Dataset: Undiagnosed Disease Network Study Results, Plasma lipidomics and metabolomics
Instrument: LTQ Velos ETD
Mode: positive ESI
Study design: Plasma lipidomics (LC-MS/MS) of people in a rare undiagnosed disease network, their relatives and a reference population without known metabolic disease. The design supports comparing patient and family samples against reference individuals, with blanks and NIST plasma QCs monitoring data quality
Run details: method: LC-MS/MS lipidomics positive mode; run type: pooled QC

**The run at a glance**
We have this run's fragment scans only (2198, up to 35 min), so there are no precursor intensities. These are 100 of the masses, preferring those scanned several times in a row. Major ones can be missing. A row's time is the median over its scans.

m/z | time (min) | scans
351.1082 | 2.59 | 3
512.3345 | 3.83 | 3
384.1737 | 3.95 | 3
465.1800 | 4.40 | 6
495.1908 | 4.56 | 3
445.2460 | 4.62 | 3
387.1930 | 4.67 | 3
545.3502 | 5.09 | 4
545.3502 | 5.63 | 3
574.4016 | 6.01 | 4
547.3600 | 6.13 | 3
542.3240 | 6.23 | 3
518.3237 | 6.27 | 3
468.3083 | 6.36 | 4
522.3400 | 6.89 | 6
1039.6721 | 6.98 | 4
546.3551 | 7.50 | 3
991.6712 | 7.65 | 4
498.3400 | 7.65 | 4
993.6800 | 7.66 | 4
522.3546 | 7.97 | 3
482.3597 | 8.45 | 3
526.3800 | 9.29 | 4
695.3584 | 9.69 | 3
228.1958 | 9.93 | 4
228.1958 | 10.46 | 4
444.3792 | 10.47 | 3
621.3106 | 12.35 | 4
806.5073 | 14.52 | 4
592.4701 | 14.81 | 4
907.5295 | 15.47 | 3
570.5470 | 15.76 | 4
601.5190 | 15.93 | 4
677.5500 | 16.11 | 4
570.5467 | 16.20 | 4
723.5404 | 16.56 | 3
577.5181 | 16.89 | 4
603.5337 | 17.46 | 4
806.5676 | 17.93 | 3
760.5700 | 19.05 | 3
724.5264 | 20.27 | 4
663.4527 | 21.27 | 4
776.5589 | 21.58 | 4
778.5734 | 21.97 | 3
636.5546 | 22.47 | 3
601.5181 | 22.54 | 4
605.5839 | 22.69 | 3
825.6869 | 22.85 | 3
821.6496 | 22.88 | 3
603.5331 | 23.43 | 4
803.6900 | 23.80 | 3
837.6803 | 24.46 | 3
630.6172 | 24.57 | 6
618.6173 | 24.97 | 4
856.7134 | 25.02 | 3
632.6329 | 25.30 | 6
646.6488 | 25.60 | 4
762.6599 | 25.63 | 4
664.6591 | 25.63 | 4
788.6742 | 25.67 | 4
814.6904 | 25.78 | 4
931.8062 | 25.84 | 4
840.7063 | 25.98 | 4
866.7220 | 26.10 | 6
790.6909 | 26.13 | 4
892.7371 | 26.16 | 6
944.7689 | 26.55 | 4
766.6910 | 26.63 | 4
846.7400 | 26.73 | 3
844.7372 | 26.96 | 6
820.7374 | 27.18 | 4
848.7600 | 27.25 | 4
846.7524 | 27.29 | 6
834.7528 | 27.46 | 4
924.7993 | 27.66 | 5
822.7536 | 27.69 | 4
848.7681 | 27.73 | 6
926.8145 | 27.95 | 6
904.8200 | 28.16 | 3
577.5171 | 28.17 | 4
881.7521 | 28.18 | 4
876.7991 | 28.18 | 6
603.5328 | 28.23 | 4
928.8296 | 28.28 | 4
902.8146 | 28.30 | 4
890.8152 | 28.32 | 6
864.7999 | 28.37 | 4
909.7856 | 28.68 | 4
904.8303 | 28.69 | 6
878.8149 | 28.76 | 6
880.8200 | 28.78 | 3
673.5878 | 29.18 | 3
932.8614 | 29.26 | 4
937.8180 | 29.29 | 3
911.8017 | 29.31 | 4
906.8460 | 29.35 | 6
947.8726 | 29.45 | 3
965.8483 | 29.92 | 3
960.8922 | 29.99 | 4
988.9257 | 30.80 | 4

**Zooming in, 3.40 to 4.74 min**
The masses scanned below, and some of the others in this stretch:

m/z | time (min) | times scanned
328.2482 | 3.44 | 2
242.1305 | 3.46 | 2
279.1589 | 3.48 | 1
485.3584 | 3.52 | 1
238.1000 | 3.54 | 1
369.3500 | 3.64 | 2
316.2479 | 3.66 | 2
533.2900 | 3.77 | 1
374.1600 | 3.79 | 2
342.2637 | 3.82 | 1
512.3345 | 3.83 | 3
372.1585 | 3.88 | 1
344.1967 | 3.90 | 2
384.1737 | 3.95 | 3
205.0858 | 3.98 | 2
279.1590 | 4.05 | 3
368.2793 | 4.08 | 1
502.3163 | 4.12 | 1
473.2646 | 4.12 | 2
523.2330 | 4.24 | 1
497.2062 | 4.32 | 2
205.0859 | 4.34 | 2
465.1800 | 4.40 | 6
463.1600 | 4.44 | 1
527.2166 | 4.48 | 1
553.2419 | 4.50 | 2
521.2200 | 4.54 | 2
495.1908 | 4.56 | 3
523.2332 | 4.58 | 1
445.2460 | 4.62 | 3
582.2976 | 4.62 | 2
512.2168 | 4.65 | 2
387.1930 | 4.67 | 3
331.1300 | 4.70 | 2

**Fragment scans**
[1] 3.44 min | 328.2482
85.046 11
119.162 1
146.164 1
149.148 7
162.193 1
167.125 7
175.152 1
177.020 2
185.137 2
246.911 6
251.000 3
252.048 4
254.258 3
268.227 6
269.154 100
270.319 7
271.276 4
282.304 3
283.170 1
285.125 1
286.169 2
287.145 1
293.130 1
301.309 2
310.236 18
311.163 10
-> Ion formula probably C18H34NO4+. Some main peaks are unassigned, so the spectrum may be mixed.

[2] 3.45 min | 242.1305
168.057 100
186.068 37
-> Likely threo-Dihydrobupropion, CC(NC(C)(C)C)C(O)c1cccc(Cl)c1 (C13H20ClNO, [M+H]+). Estimated probability 0.78. Likely class: Benzene and substituted derivatives.
Candidates for C13H20ClNO [M+H]+, with the chance of each:
- threo-Dihydrobupropion, CC(NC(C)(C)C)C(O)c1cccc(Cl)c1 0.78
- something else 0.22
Peak assignments:
- m/z 186.068 C9H13ClNO+ (piece *NC(C)C(O)c1cccc(Cl)c1)
- m/z 168.057 C9H11ClN+

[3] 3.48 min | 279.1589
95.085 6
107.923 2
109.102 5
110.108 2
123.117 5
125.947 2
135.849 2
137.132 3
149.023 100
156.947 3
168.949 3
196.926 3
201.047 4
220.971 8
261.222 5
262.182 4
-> Likely formula C16H22O4 ([M+H]+, ion C16H23O4+). Estimated probability 0.94.
Peak assignments:
- m/z 149.023 C8H5O3+
- m/z 123.117 C9H15+
- m/z 109.102 C8H13+
- m/z 95.085 C7H11+

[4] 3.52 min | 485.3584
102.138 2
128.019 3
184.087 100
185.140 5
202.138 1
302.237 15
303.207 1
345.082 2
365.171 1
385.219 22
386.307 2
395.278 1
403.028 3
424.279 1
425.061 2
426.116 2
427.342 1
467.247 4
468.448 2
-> Ion formula probably C26H49N2O6+. A better scan would help confirm this.

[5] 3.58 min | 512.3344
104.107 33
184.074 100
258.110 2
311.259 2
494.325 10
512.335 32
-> Tentatively the lipid LPC 16:0;O (C24H50NO8P, [M+H]+). Estimated probability 0.99.
Peak assignments:
- m/z 512.335 C24H51NO8P+ (precursor)
- m/z 494.325 C24H49NO7P+
- m/z 184.074 C5H15NO4P+
- m/z 104.107 C5H14NO+

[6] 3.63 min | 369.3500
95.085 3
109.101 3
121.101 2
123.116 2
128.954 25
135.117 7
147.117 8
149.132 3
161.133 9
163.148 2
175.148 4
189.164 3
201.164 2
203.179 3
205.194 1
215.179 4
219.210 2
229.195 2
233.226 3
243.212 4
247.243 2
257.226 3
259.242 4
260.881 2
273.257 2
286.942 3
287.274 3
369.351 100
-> [M+H-H2O]+ of C27H46O; best candidate, uncertain: Cholesterol, CC(C)CCCC(C)C1CCC2C3CC=C4CC(O)CCC4(C)C3CCC12C. Estimated probability 0.59. Likely class: Steroids and steroid derivatives.
Candidates for C27H46O [M+H-H2O]+, with the chance of each:
- Cholesterol, CC(C)CCCC(C)C1CCC2C3CC=C4CC(O)CCC4(C)C3CCC12C 0.59
- something else 0.41
Peak assignments:
- m/z 369.351 C27H45+ (precursor)
- m/z 287.274 C21H35+
- m/z 273.257 C20H33+
- m/z 259.242 C19H31+
- m/z 257.226 C19H29+
- m/z 247.243 C18H31+
- m/z 243.212 C18H27+
- m/z 233.226 C17H29+
- m/z 229.195 C17H25+
- m/z 219.210 C16H27+
- m/z 215.179 C16H23+
- m/z 205.194 C15H25+
- m/z 203.179 C15H23+
- m/z 201.164 C15H21+
- m/z 189.164 C14H21+
- m/z 175.148 C13H19+
- m/z 163.148 C12H19+
- m/z 161.133 C12H17+
- m/z 149.132 C11H17+
- m/z 147.117 C11H15+
- m/z 135.117 C10H15+
- m/z 123.116 C9H15+
- m/z 121.101 C9H13+
- m/z 109.101 C8H13+
- m/z 95.085 C7H11+

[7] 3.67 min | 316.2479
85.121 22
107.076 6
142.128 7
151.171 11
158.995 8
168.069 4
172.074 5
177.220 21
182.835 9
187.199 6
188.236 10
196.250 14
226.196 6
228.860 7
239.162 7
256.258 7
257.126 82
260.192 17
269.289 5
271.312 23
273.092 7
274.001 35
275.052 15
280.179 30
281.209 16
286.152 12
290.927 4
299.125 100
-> Composition C17H34NO4+; not identified further. A better scan would help confirm this. Some main peaks are unassigned, so the spectrum may be mixed.

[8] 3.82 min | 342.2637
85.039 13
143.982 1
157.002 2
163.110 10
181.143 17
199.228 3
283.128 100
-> Ion formula probably C19H36NO4+. A better scan would help confirm this. Some main peaks are unassigned, so the spectrum may be mixed.

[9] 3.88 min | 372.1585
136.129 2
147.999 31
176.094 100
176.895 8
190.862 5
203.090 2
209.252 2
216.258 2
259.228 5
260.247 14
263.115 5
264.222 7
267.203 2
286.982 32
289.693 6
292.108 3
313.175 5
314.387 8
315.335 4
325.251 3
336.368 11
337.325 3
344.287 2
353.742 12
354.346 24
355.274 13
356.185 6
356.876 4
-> Composition C19H23ClN5O+; not identified further. A better scan would help confirm this.

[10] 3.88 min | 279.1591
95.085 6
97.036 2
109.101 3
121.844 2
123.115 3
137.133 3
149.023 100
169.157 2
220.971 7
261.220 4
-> Tentatively Dibutyl phthalate, CCCCOC(=O)c1ccccc1C(=O)OCCCC or a related isomer (C16H22O4, [M+H]+). Estimated probability 0.51.
Peak assignments:
- m/z 149.023 C8H5O3+
- m/z 95.085 C7H11+

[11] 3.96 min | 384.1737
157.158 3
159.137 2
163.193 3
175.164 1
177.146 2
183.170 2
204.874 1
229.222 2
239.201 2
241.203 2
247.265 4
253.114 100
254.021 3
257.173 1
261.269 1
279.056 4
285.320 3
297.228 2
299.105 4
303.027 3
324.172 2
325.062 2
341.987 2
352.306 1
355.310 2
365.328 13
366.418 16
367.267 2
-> Likely Quetiapine, OCCOCCN1CCN(C2=Nc3ccccc3Sc3ccccc32)CC1 (C21H25N3O2S, [M+H]+). Estimated probability 0.86. Likely class: Benzothiazepines. A better scan would help confirm this.
Candidates for C21H25N3O2S [M+H]+, with the chance of each:
- Quetiapine, OCCOCCN1CCN(C2=Nc3ccccc3Sc3ccccc32)CC1 0.86
- something else 0.14
Peak assignments:
- m/z 253.114 C13H19NO2S+•

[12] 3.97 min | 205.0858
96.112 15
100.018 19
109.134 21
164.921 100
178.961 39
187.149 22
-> Reads as inorganic or metal-containing ion. A better scan would help confirm this. Estimated probability 0.78.

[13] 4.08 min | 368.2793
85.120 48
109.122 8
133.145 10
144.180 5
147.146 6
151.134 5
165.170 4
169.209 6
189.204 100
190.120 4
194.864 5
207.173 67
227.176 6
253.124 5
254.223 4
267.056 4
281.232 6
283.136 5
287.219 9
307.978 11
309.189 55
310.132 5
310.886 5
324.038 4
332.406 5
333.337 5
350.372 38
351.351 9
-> Ion formula probably C21H38NO4+. A better scan would help confirm this. Some main peaks are unassigned, so the spectrum may be mixed.

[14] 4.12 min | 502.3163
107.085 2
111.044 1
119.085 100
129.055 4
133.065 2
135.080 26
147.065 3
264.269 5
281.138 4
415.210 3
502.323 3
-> Tentative formulas, best first: C29H44NO6+, score 0.81. Assuming C29H44NO6+: fragments: 264.269 C18H34N+, 135.080 C9H11O+, 119.085 C9H11+. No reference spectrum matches.

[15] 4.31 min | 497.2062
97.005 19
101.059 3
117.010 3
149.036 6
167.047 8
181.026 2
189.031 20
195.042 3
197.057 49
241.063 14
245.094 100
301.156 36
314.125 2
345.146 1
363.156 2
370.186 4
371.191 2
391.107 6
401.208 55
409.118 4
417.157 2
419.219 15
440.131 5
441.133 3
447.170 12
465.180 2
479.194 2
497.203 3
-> Ion formula probably C21H39O9P2+. Estimated probability 0.51.
Peak assignments:
- m/z 497.203 C21H39O9P2+ (precursor)
- m/z 447.170 C20H33O7P2+
- m/z 401.208 C20H34O6P+
- m/z 301.156 C15H26O4P+
- m/z 245.094 C11H18O4P+
- m/z 241.063 C11H14O4P+
- m/z 197.057 C6H14O5P+
- m/z 189.031 C7H10O4P+
- m/z 167.047 C5H12O4P+
- m/z 149.036 C5H10O3P+
- m/z 97.005 CH6O3P+

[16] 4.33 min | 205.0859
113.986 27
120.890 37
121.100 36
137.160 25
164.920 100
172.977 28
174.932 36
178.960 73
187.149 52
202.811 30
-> Ion formula probably C12H13O3+. A better scan would help confirm this.

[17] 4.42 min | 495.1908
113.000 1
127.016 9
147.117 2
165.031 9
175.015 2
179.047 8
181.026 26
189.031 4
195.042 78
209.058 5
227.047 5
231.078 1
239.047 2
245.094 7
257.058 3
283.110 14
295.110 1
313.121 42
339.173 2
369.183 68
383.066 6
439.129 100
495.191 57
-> Mass differences fit C4H8 to 439.129. Tentative formulas, best first: C21H37O9P2+, score 0.51. The first would be C21H36O9P2 as [M+H]+. Assuming C21H37O9P2+: fragments: 439.129 C17H29O9P2+, 383.066 C13H21O9P2+, 369.183 C19H30O5P+, 313.121 C15H22O5P+, 283.110 C14H20O4P+, 245.094 C11H18O4P+, 227.047 C10H12O4P+, 209.058 C7H14O5P+, 195.042 C6H12O5P+, 181.026 C5H10O5P+, 179.047 C6H12O4P+, 165.031 C5H10O4P+, 127.016 C2H8O4P+. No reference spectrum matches.

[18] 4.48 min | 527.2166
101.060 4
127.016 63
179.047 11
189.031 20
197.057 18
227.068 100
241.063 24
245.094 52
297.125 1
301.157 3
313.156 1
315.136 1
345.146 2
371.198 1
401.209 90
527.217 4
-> Likely formula C22H40O10P2 ([M+H]+, ion C22H41O10P2+). Estimated probability 0.81.
Candidates for C22H40O10P2 [M+H]+, with the chance of each:
- COP(=O)(OC)OCC(CO)(CO)COP(=O)(OC)Oc1ccc(C(C)(C)C)cc1C(C)(C)C (in silico) 0.14
- something else 0.86
Peak assignments:
- m/z 527.217 C22H41O10P2+ (precursor)
- m/z 401.209 C20H34O6P+
- m/z 245.094 C11H18O4P+
- m/z 241.063 C11H14O4P+
- m/z 227.068 C7H16O6P+
- m/z 197.057 C6H14O5P+
- m/z 189.031 C7H10O4P+
- m/z 179.047 C6H12O4P+
- m/z 127.016 C2H8O4P+

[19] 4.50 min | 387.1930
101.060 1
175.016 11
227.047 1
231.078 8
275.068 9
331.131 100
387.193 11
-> Mass differences fit C4H8 to 331.131. Tentative formulas, best first: C19H32O6P+, score 0.34. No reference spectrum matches.

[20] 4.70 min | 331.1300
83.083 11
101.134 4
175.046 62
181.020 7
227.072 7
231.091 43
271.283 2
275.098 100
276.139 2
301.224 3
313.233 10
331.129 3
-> Ion formula probably C18H15N6O+. Possibly formed in the source. Some main peaks are unassigned, so the spectrum may be mixed.

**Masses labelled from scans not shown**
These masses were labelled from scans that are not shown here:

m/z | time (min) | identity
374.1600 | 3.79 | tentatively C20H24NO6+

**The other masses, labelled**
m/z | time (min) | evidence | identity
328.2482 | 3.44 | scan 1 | tentatively C18H34NO4+ (the spectrum may be mixed)
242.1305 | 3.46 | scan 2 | likely threo-Dihydrobupropion, C13H20ClNO [M+H]+
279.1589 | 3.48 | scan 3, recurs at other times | probably C16H22O4 [M+H]+ (perhaps background, or a peak's tail)
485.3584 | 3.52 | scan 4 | tentatively C26H49N2O6+
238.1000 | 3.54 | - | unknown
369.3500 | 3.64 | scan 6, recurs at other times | tentatively Cholesterol, C27H46O [M+H-H2O]+ (perhaps background, or a peak's tail)
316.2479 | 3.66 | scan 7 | probably C17H34NO4+ (the spectrum may be mixed)
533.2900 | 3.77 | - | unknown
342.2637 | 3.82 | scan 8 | tentatively C19H36NO4+ (the spectrum may be mixed)
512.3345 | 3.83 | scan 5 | tentatively LPC 16:0;O, C24H50NO8P [M+H]+
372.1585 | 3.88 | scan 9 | probably C19H23ClN5O+
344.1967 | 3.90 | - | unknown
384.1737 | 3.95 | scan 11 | likely Quetiapine, C21H25N3O2S [M+H]+
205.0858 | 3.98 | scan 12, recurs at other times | probably an inorganic or metal-containing ion (perhaps background, or a peak's tail)
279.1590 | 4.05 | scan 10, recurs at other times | tentatively Dibutyl phthalate or an isomer, C16H22O4 [M+H]+, usually a lab contaminant (perhaps background, or a peak's tail)
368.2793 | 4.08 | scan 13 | tentatively C21H38NO4+ (the spectrum may be mixed)
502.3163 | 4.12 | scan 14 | unknown
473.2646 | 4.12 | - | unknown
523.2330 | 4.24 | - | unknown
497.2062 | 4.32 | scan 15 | tentatively C21H39O9P2+
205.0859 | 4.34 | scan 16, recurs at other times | tentatively C12H13O3+ (perhaps background, or a peak's tail)
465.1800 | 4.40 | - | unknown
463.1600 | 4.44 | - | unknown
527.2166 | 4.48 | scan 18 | probably C22H40O10P2 [M+H]+
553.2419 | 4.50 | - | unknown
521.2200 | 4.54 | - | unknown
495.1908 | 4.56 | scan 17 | unknown
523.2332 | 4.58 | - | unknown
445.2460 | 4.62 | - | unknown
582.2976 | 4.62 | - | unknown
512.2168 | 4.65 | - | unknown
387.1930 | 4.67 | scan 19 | unknown
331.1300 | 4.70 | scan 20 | tentatively C18H15N6O+ (the spectrum may be mixed)